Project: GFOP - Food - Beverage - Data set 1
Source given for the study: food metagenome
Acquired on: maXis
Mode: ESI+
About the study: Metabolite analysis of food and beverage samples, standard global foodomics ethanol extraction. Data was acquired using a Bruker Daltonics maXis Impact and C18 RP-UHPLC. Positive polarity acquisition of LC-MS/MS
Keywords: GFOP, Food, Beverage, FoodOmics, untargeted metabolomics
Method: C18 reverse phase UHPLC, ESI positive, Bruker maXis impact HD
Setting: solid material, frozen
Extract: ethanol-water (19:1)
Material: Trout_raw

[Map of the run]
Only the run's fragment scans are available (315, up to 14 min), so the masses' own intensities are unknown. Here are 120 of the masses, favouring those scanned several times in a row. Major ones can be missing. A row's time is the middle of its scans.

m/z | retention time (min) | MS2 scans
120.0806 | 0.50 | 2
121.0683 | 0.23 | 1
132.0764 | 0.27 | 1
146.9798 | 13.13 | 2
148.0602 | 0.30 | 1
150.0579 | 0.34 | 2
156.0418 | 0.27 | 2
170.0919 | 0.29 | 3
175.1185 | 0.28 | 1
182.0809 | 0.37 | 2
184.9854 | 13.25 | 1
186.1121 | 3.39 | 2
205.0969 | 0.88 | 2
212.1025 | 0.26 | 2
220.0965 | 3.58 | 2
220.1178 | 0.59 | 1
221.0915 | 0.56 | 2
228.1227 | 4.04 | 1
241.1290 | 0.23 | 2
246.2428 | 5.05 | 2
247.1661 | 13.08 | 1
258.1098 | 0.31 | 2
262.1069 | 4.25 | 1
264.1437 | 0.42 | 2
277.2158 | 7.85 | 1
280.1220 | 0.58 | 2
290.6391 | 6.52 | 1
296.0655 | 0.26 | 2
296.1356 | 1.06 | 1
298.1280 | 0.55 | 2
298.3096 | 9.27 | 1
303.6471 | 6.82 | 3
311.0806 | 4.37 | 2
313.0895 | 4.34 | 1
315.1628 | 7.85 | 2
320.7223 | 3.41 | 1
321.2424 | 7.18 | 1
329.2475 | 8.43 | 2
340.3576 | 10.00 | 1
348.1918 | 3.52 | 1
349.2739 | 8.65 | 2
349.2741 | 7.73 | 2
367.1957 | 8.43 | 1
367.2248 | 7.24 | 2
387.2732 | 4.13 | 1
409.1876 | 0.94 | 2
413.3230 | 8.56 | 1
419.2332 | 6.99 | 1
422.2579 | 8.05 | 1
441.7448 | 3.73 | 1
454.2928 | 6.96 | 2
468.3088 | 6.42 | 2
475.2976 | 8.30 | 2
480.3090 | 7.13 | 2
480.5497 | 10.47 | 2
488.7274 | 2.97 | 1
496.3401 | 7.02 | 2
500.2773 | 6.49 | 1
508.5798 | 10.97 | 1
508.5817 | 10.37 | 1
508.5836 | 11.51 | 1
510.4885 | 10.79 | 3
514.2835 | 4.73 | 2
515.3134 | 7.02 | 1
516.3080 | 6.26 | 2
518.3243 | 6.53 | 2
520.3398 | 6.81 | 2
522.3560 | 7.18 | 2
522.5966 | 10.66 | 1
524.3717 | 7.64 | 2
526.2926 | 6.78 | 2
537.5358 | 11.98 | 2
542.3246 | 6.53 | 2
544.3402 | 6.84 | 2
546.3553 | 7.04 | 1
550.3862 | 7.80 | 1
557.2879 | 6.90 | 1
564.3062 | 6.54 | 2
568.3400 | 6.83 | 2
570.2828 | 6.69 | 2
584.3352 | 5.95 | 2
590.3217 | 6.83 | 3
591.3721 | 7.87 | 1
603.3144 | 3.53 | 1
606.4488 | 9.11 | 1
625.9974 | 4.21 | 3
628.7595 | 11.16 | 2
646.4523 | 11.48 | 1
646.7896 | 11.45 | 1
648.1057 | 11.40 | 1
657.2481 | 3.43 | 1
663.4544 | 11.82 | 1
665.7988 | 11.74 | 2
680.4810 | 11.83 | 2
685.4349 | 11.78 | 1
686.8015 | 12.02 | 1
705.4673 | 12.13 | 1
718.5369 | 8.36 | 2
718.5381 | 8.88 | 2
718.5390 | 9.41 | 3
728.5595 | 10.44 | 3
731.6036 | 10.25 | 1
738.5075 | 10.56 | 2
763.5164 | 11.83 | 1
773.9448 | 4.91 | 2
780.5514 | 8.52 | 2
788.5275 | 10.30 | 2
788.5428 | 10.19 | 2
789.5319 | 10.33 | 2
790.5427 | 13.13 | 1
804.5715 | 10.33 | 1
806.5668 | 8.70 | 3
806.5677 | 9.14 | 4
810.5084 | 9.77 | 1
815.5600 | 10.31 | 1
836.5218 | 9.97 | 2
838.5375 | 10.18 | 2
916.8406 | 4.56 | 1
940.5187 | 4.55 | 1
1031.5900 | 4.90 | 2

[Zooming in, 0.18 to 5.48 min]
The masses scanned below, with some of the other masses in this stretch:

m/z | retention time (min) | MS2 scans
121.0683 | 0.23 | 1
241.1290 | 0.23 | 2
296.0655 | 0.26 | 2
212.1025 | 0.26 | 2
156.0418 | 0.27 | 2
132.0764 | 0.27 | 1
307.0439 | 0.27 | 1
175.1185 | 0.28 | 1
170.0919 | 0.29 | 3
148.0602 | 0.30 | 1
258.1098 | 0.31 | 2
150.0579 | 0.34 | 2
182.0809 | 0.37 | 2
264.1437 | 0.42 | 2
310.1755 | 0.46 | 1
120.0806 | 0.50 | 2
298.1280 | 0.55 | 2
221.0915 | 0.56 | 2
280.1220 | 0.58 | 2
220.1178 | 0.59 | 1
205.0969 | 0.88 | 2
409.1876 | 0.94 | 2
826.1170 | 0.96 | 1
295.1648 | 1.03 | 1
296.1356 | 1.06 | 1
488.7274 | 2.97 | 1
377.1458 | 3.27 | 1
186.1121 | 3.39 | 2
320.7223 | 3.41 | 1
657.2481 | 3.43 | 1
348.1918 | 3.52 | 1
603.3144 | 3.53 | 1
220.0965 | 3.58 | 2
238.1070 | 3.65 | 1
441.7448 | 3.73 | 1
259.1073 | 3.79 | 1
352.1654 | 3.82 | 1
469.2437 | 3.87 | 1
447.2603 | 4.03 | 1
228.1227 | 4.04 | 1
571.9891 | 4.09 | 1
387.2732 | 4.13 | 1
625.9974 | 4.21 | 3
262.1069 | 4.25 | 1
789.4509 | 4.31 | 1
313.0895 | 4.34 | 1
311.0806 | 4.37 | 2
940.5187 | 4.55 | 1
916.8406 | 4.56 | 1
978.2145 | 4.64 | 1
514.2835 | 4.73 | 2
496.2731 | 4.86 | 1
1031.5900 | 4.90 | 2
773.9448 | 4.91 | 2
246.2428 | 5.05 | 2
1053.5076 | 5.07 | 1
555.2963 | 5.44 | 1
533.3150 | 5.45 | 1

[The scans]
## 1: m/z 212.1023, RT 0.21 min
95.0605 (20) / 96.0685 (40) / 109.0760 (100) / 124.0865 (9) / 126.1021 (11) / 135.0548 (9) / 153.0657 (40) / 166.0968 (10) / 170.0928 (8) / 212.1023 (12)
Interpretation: Likely N-Acetyl-3-methylhistidine, CC(=O)NC(Cc1cncn1C)C(=O)O (C9H13N3O3, [M+H]+). Class: Carboxylic acids and derivatives.
Assigned peaks: m/z 95.0605 C5H7N2+ (piece *Cc1cncn1C) | m/z 109.0760 C6H9N2+ | m/z 124.0865 C6H10N3+ loss of C3H4O3 | m/z 126.1021 C6H12N3+ loss of C3H2O3 | m/z 135.0548 C7H7N2O+ loss of C2H7NO2 | m/z 153.0657 C7H9N2O2+ (piece *C(Cc1cncn1C)C(=O)O) | m/z 166.0968 C8H12N3O+ loss of CH2O2 | m/z 170.0928 C7H12N3O2+ loss of C2H2O | m/z 212.1023 C9H14N3O3+ (precursor)
Ranked candidates for C9H13N3O3 [M+H]+: N-Acetyl-3-methylhistidine, CC(=O)NC(Cc1cncn1C)C(=O)O: 78% | N-Acetyl-1-methyl-histidine, CC(=O)NC(Cc1cn(C)cn1)C(=O)O: 3% | not listed: 19%

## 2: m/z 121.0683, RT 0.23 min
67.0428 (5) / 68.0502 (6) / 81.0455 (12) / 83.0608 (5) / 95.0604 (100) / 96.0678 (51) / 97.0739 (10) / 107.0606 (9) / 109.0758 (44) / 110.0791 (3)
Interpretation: No confident formula. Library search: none.

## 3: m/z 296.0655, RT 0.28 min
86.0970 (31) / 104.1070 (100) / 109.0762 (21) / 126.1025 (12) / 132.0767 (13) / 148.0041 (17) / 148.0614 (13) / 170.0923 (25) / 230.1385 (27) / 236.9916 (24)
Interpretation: Likely Glycero-3-phosphocholine, C[N+](C)(C)CCOP(=O)([O-])OCC(O)CO (C8H20NO6P, [M+K]+). This scan alone may not settle the call.
Assigned peaks: m/z 86.0970 C5H12N+ | m/z 104.1070 C5H14NO+ choline | m/z 236.9916 C5H11KO6P+ (piece *CCOP(=O)([O-])OCC(O)CO)
Ranked candidates for C8H20NO6P [M+K]+: Glycero-3-phosphocholine, C[N+](C)(C)CCOP(=O)([O-])OCC(O)CO: 89% | not listed: 11%

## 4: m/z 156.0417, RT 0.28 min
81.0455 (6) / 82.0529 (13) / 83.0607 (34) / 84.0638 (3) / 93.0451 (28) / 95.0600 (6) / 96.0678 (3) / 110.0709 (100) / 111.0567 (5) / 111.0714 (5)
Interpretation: Fragments with one fitting formula: 81.0455 C4H5N2+. No confident formula. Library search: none.

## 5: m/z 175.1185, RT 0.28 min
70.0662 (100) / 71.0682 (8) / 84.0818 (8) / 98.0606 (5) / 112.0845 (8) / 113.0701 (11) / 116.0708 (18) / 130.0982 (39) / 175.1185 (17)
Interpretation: Likely Arginine, NC(N)=NCCCC(N)C(=O)O (C6H14N4O2, [M+H]+).

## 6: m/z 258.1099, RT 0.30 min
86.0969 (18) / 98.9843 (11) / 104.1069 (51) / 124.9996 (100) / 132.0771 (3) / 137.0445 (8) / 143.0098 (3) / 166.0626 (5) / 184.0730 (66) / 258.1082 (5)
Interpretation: Elutes with scan 3, and together they fit one molecule, C8H20NO6P, as [M+K]+ there and [M+H]+ here. [M+H]+ of Glycero-3-phosphocholine (C8H20NO6P); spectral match. C[N+](C)(C)CCOP(=O)([O-])OCC(O)CO No standard was run, so an isomer is possible.
Assigned peaks: m/z 86.0969 C5H12N+ | m/z 98.9843 H4O4P+ | m/z 104.1069 C5H14NO+ choline | m/z 124.9996 C2H6O4P+ | m/z 166.0626 C5H13NO3P+ (piece *P(=O)([O-])OCC[N+](C)(C)C) | m/z 184.0730 C5H15NO4P+ phosphocholine head group | m/z 258.1082 C8H21NO6P+ (precursor)

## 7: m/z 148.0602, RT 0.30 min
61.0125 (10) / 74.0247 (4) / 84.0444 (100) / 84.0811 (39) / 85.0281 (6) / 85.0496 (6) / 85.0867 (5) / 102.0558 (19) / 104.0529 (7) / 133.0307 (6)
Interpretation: Likely glutamic acid, NC(CCC(=O)O)C(=O)O (C5H9NO4, [M+H]+). Class: Carboxylic acids and derivatives. This scan alone may not settle the call.
Assigned peaks: m/z 84.0444 C4H6NO+ loss of CH2O2 + H2O | m/z 85.0281 C4H5O2+ loss of CH5NO2
Ranked candidates for C5H9NO4 [M+H]+: glutamic acid, NC(CCC(=O)O)C(=O)O: 87% | not listed: 13%

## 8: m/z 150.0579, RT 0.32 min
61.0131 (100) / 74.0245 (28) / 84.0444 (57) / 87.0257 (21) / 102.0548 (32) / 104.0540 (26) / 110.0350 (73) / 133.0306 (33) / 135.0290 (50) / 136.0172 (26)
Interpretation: The ion is C5H12NO2S+. Some main peaks are unassigned, so the spectrum may be mixed.

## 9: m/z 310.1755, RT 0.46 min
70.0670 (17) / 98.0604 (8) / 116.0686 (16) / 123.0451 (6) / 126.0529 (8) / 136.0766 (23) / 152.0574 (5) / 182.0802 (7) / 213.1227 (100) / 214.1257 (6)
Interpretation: Best ion formula, uncertain: C15H24N3O4+. This scan alone may not settle the call.
Assigned peaks: m/z 98.0604 C5H8NO+ | m/z 182.0802 C9H12NO3+ | m/z 213.1227 C10H17N2O3+ loss of C5H7NO
Ranked candidates for C15H23N3O4 [M+H]+: Pro-Pro-Pro, O=C(O)C1CCCN1C(=O)C1CCCN1C(=O)C1CCCN1: 13% | not listed: 87%

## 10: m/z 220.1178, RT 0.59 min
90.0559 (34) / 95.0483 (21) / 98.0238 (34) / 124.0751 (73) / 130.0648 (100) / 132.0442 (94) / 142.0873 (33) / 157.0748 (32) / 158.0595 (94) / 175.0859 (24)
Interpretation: Likely pantothenic acid, CC(C)(CO)C(O)C(=O)NCCC(=O)O (C9H17NO5, [M+H]+). This scan alone may not settle the call.
Assigned peaks: m/z 95.0483 C6H7O+ | m/z 98.0238 C4H4NO2+ | m/z 124.0751 C7H10NO+ | m/z 130.0648 C9H8N+ | m/z 132.0442 C8H6NO+
Ranked candidates for C9H17NO5 [M+H]+: pantothenic acid, CC(C)(CO)C(O)C(=O)NCCC(=O)O: 75% | 3-[(2,4-dihydroxy-4-methylpentanoyl)amino]propanoic acid, CC(C)(O)CC(O)C(=O)NCCC(=O)O: 3% | not listed: 22%

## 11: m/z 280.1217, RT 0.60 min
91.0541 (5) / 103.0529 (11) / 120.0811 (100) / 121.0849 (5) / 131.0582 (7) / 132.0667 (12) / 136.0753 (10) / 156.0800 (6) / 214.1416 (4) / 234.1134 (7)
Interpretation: Fragments with one fitting formula: 156.0800 C11H10N+, 120.0811 C8H10N+. Possible markers: 120.0811 (phenylalanine immonium). No confident formula. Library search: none.

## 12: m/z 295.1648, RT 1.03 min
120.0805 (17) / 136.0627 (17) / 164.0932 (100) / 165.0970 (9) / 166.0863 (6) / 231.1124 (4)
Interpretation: [M+H]+ of C15H22N2O4; a weak lead is H-Leu-Tyr-OH, CC(C)CC(N)C(=O)NC(Cc1ccc(O)cc1)C(=O)O or something close to it. Class: Carboxylic acids and derivatives. This scan alone may not settle the call.
Assigned peaks: m/z 120.0805 C8H10N+ | m/z 136.0627 C7H8N2O+• | m/z 164.0932 C9H12N2O+• | m/z 166.0863 C9H12NO2+ | m/z 231.1124 C13H15N2O2+

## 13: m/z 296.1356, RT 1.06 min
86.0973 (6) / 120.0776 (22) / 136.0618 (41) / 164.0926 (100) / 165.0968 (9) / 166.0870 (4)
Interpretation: [M+H]+ of C12H17N5O4; a weak lead is N6,N6-Dimethyladenosine, CN(C)c1ncnc2c1ncn2C1OC(CO)C(O)C1O or something close to it. Class: Purine nucleosides.
Assigned peaks: m/z 136.0618 C5H6N5+ | m/z 164.0926 C7H10N5+ | m/z 166.0870 C9H12NO2+

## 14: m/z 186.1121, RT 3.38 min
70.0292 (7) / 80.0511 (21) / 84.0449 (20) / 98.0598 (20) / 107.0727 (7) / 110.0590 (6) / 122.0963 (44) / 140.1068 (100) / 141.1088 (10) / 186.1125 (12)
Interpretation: C9H16NO3+; most likely C9H15NO3 as [M+H]+. No structure assigned. Class: Carboxylic acids and derivatives.
Assigned peaks: m/z 70.0292 C3H4NO+ | m/z 84.0449 C4H6NO+ | m/z 98.0598 C5H8NO+ loss of C4H8O2 | m/z 110.0590 C6H8NO+ loss of C3H8O2 | m/z 122.0963 C8H12N+ loss of CH2O2 + H2O | m/z 140.1068 C8H14NO+ loss of CH2O2 | m/z 186.1125 C9H16NO3+ (precursor)

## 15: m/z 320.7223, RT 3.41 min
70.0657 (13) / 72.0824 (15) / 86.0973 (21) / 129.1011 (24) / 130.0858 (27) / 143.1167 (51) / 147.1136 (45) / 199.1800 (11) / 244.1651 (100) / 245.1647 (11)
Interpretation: Fragments with one fitting formula: 70.0657 C4H8N+. No confident formula. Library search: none.

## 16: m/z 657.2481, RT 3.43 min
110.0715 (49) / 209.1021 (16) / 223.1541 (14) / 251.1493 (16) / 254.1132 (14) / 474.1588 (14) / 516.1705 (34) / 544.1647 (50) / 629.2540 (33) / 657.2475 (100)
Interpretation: Precursor loses CO to 629.2540. No confident formula. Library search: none.

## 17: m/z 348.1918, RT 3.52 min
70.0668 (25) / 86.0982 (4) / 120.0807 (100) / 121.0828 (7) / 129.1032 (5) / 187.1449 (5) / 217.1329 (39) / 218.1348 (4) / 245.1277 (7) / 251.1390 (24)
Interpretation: C18H26N3O4+; most likely C18H25N3O4 as [M+H]+. No structure assigned.
Assigned peaks: m/z 120.0807 C8H10N+ | m/z 187.1449 C9H19N2O2+ | m/z 217.1329 C13H17N2O+ | m/z 245.1277 C14H17N2O2+ | m/z 251.1390 C13H19N2O3+ loss of C5H7NO

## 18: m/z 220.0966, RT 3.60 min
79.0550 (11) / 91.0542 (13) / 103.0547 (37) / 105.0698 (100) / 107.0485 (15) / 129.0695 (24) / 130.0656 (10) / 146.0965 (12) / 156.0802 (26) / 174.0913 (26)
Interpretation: The ion is C12H14NO3+. Class: Carboxylic acids and derivatives.
Assigned peaks: m/z 79.0550 C6H7+ | m/z 91.0542 C7H7+ | m/z 103.0547 C8H7+ | m/z 105.0698 C8H9+ | m/z 107.0485 C7H7O+ | m/z 129.0695 C10H9+ loss of C2H5NO3 | m/z 130.0656 C9H8N+ loss of C3H6O3 | m/z 146.0965 C10H12N+ loss of C2H2O3 | m/z 156.0802 C11H10N+ loss of CH2O2 + H2O | m/z 174.0913 C11H12NO+ loss of CH2O2

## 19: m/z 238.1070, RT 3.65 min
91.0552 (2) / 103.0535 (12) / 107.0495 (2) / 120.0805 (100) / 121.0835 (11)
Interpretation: Level 2: N-lactoyl-phenylalanine | C12H15NO4 | [M+H]+ | CC(O)C(=O)NC(Cc1ccccc1)C(=O)O Isomers are not excluded.
Assigned peaks: m/z 103.0535 C8H7+ | m/z 107.0495 C7H7O+ | m/z 120.0805 C8H10N+ phenylalanine immonium

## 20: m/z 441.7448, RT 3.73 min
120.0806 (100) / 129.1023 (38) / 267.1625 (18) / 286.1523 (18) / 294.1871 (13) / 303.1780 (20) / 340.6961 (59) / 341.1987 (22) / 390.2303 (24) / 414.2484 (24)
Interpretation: Fragments with one fitting formula: 129.1023 C6H13N2O+, 120.0806 C8H10N+. Possible markers: 120.0806 (phenylalanine immonium). No confident formula. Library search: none.

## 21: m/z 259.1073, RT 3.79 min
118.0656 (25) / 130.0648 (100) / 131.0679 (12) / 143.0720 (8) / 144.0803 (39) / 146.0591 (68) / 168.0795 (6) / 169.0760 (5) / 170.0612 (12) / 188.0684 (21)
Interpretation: C14H15N2O3+; most likely C14H14N2O3 as [M+H]+. No structure assigned.
Assigned peaks: m/z 118.0656 C8H8N+ | m/z 130.0648 C9H8N+ | m/z 144.0803 C10H10N+ | m/z 146.0591 C9H8NO+ | m/z 168.0795 C12H10N+ loss of C2H5NO3 | m/z 169.0760 C11H9N2+ loss of C3H6O3

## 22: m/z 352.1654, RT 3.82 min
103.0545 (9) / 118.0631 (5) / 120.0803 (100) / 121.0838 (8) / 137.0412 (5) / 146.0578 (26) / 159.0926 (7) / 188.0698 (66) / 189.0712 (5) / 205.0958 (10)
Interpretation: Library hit: H-phe-trp-oh; C20H21N3O3; [M+H]+; [nH]1cc(CC(NC(=O)C(N)Cc2ccccc2)C(=O)O)c2ccccc12. Stereochemistry is not determined. Compound class: Carboxylic acids and derivatives.
Assigned peaks: m/z 103.0545 C8H7+ | m/z 120.0803 C8H10N+ phenylalanine immonium | m/z 188.0698 C11H10NO2+ (piece *C(Cc1c[nH]c2ccccc12)C(=O)O) | m/z 205.0958 C11H13N2O2+ (piece *NC(Cc1c[nH]c2ccccc12)C(=O)O)

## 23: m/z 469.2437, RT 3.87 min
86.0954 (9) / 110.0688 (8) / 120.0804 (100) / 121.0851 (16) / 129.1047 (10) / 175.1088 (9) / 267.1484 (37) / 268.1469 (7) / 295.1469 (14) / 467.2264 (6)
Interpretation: Best ion formula, uncertain: C25H33N4O5+.
Assigned peaks: m/z 86.0954 C5H12N+ | m/z 120.0804 C8H10N+ | m/z 267.1484 C17H19N2O+ | m/z 295.1469 C23H19+

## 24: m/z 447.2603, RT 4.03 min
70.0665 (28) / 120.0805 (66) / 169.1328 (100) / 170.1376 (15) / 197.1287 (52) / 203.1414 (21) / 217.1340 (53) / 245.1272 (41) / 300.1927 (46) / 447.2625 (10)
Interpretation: C23H35N4O5+; most likely C23H34N4O5 as [M+H]+. No structure assigned.
Assigned peaks: m/z 120.0805 C8H10N+ | m/z 169.1328 C9H17N2O+ | m/z 197.1287 C10H17N2O2+ | m/z 203.1414 C12H17N3+• | m/z 217.1340 C13H17N2O+ | m/z 245.1272 C14H17N2O2+ | m/z 447.2625 C23H35N4O5+ (precursor)

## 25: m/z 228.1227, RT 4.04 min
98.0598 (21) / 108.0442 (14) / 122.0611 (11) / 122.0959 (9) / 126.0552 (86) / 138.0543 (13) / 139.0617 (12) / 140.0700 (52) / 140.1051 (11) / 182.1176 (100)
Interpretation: C11H18NO4+; most likely C11H17NO4 as [M+H]+. No structure assigned. Class: Carboxylic acids and derivatives.
Assigned peaks: m/z 98.0598 C5H8NO+ | m/z 108.0442 C6H6NO+ | m/z 122.0959 C8H12N+ | m/z 126.0552 C6H8NO2+ | m/z 138.0543 C7H8NO2+ loss of C4H10O2 | m/z 139.0617 C7H9NO2+• | m/z 140.0700 C7H10NO2+ loss of C4H8O2 | m/z 182.1176 C10H16NO2+ loss of CH2O2

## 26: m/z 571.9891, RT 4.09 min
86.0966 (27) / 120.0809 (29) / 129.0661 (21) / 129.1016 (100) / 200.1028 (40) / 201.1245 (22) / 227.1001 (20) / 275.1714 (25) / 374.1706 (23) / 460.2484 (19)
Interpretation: Fragments with one fitting formula: 120.0809 C8H10N+, 86.0966 C5H12N+. Possible markers: 120.0809 (phenylalanine immonium), 86.0966 (leucine or isoleucine immonium). No confident formula. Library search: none.

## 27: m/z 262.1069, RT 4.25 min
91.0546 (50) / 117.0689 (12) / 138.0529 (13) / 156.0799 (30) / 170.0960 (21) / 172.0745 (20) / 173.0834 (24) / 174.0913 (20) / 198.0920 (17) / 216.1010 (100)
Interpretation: C14H16NO4+; most likely C14H15NO4 as [M+H]+. No structure assigned.
Assigned peaks: m/z 91.0546 C7H7+ | m/z 117.0689 C9H9+ | m/z 156.0799 C11H10N+ | m/z 170.0960 C12H12N+ loss of C2H4O4 | m/z 172.0745 C11H10NO+ loss of C3H6O3 | m/z 173.0834 C11H11NO+• | m/z 174.0913 C11H12NO+ loss of C3H4O3 | m/z 198.0920 C13H12NO+ loss of CH2O2 + H2O | m/z 216.1010 C13H14NO2+ loss of CH2O2

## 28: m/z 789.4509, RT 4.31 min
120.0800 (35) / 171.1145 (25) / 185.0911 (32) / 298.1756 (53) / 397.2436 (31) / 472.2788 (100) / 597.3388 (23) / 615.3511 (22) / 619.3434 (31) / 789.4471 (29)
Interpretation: C38H61N8O10+; most likely C38H60N8O10 as [M+H]+. No structure assigned. Class: Polypeptides.
Assigned peaks: m/z 120.0800 C8H10N+ | m/z 185.0911 C8H13N2O3+ | m/z 472.2788 C26H38N3O5+ | m/z 789.4471 C38H61N8O10+ (precursor)

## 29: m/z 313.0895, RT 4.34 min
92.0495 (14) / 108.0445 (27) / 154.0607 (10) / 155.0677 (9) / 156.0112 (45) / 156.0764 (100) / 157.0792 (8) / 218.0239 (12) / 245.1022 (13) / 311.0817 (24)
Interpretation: Fragments with one fitting formula: 108.0445 C6H6NO+, 92.0495 C6H6N+. No confident formula. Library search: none.

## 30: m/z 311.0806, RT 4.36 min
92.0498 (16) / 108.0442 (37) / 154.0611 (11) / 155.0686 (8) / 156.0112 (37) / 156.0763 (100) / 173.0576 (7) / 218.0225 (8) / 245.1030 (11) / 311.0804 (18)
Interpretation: Likely Sulfadimethoxine, COc1cc(NS(=O)(=O)c2ccc(N)cc2)nc(OC)n1 (C12H14N4O4S, [M+H]+). Class: Benzene and substituted derivatives.
Assigned peaks: m/z 92.0498 C6H6N+ (piece *c1ccc(N)cc1) | m/z 108.0442 C6H6NO+ | m/z 154.0611 C6H8N3O2+ (piece *Nc1cc(OC)nc(OC)n1) | m/z 156.0112 C6H6NO2S+ (piece *S(=O)(=O)c1ccc(N)cc1) | m/z 156.0763 C6H10N3O2+ (piece *Nc1cc(OC)nc(OC)n1) | m/z 218.0225 C6H8N3O4S+ (piece *S(=O)(=O)Nc1cc(OC)nc(OC)n1) | m/z 245.1030 C12H13N4O2+ loss of H2O2S | m/z 311.0804 C12H15N4O4S+ (precursor)
Ranked candidates for C12H14N4O4S [M+H]+: Sulfadimethoxine, COc1cc(NS(=O)(=O)c2ccc(N)cc2)nc(OC)n1: 79% | sulphamoprine, COc1cc(OC)nc(NS(=O)(=O)c2ccc(N)cc2)n1: 9% | Sulfadoxine, COc1ncnc(NS(=O)(=O)c2ccc(N)cc2)c1OC: 5% | not listed: 7%

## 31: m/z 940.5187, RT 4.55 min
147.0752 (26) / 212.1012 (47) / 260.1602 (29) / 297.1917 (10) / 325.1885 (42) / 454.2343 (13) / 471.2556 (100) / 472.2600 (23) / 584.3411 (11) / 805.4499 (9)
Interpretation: Fragments with one fitting formula: 147.0752 C5H11N2O3+. No confident formula. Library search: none.

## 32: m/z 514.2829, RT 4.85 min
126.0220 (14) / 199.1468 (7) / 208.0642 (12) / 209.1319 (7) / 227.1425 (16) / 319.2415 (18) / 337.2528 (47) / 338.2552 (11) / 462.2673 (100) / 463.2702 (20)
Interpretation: The ion is C26H44NO7S+.

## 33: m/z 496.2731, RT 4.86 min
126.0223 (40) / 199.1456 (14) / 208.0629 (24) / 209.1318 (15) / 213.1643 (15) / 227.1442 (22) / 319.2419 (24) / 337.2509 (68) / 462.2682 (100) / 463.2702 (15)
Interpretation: Best ion formula, uncertain: C26H42NO6S+.
Assigned peaks: m/z 126.0223 C2H8NO3S+ | m/z 208.0629 C7H14NO4S+ | m/z 209.1318 C16H17+ | m/z 213.1643 C16H21+ | m/z 319.2419 C24H31+ | m/z 337.2509 C24H33O+

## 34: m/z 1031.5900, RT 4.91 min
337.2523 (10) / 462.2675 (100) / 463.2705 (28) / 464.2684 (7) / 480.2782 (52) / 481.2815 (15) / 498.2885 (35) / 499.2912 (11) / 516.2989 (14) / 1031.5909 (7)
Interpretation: The ion is C52H91N2O14S2+. Class: Steroids and steroid derivatives.
Assigned peaks: m/z 464.2684 C22H42NO7S+ | m/z 1031.5909 C52H91N2O14S2+ (precursor)

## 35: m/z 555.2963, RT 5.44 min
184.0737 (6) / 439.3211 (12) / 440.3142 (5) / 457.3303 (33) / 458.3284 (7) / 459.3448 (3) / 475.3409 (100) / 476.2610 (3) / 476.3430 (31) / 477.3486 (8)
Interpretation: C27H48NaO8S+; most likely C27H48O8S as [M+Na]+. No structure assigned. Class: Steroids and steroid derivatives.
Assigned peaks: m/z 457.3303 C27H46NaO4+ loss of H2O4S | m/z 475.3409 C27H48NaO5+ loss of SO3

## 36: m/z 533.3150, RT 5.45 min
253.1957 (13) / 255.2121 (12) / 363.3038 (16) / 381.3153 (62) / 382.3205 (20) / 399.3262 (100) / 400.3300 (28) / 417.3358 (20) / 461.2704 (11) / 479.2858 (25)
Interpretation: Appears at about the same time as scan 35, and together they fit one molecule, C27H48O8S, as [M+Na]+ there and [M+H]+ here. [M+H]+ of C27H48O8S; a weak lead is CC(CCCC(CO)CO)C1CCC2C3C(O)CC4CC(OS(=O)(=O)O)CCC4(C)C3CC(O)C12C or something close to it.

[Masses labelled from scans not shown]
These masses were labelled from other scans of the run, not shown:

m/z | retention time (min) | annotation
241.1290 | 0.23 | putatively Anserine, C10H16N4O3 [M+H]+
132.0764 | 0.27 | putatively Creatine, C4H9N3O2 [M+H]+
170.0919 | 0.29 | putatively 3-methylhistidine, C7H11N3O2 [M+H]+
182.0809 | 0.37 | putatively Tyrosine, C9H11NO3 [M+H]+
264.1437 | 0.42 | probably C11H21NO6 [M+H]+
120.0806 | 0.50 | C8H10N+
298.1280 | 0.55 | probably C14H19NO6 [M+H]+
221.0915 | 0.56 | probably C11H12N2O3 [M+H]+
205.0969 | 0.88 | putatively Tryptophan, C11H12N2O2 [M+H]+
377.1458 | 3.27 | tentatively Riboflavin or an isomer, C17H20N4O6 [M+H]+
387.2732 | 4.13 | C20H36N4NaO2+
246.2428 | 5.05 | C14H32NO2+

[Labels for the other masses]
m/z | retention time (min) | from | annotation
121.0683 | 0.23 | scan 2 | unassigned
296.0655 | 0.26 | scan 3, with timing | probably [M+K]+ of the molecule that gives 258.1098 (putatively Glycero-3-phosphocholine)
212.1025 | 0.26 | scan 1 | likely N-Acetyl-3-methylhistidine, C9H13N3O3 [M+H]+
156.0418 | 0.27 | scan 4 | unassigned
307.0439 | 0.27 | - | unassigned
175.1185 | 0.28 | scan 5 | likely Arginine, C6H14N4O2 [M+H]+
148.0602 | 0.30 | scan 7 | likely glutamic acid, C5H9NO4 [M+H]+
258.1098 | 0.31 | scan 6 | putatively Glycero-3-phosphocholine, C8H20NO6P [M+H]+
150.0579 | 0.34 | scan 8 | probably C5H12NO2S+ (the spectrum may be mixed)
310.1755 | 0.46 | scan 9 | tentatively C15H24N3O4+
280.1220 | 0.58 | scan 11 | unassigned
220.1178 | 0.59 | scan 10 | likely pantothenic acid, C9H17NO5 [M+H]+
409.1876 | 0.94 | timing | probably [2M+H]+ of the molecule that gives 205.0969 (putatively Tryptophan)
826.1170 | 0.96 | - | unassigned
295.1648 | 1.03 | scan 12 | tentatively H-Leu-Tyr-OH or an isomer, C15H22N2O4 [M+H]+
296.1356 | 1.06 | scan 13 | tentatively N6,N6-Dimethyladenosine or an isomer, C12H17N5O4 [M+H]+
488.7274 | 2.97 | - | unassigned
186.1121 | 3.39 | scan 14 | probably C9H15NO3 [M+H]+
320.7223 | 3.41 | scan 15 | unassigned
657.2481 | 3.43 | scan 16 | unassigned
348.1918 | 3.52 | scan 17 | probably C18H25N3O4 [M+H]+
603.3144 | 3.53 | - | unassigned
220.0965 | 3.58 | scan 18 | C12H14NO3+
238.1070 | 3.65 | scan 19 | putatively N-lactoyl-phenylalanine, C12H15NO4 [M+H]+
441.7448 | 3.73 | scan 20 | unassigned
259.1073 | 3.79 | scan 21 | probably C14H14N2O3 [M+H]+
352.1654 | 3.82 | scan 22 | putatively H-phe-trp-oh, C20H21N3O3 [M+H]+
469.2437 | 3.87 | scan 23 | tentatively C25H33N4O5+
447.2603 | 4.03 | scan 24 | probably C23H34N4O5 [M+H]+
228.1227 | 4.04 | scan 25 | probably C11H17NO4 [M+H]+
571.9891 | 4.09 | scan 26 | unassigned
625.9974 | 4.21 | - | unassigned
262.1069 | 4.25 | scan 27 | probably C14H15NO4 [M+H]+
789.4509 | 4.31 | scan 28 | probably C38H60N8O10 [M+H]+
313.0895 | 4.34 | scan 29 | unassigned
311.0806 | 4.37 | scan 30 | likely Sulfadimethoxine, C12H14N4O4S [M+H]+, often an added standard
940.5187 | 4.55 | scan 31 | unassigned
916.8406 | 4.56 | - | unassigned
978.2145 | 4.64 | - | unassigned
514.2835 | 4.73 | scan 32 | probably C26H44NO7S+
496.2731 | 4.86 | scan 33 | tentatively C26H42NO6S+
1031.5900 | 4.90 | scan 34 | C52H91N2O14S2+
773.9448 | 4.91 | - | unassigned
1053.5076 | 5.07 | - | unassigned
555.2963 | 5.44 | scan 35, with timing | probably [M+Na]+ of the molecule that gives 533.3150 (C27H48O8S)
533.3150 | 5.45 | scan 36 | tentatively CC(CCCC(CO)CO)C1CCC2C3C(O)CC4CC(OS(=O)(=O)O)CCC4(C)C3CC(O)C12C or an isomer, C27H48O8S [M+H]+

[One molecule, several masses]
- At 0.31 min, 2 masses probably come from one molecule, putatively Glycero-3-phosphocholine (C8H20NO6P): 258.1098 [M+H]+ and 296.0655 [M+K]+.
- At 0.88 min, 2 masses probably come from one molecule, putatively Tryptophan (C11H12N2O2): 205.0969 [M+H]+ and 409.1876 [2M+H]+.
- At 5.45 min, 2 masses probably come from one molecule, tentatively CC(CCCC(CO)CO)C1CCC2C3C(O)CC4CC(OS(=O)(=O)O)CCC4(C)C3CC(O)C12C or an isomer (C27H48O8S): 533.3150 [M+H]+ and 555.2963 [M+Na]+.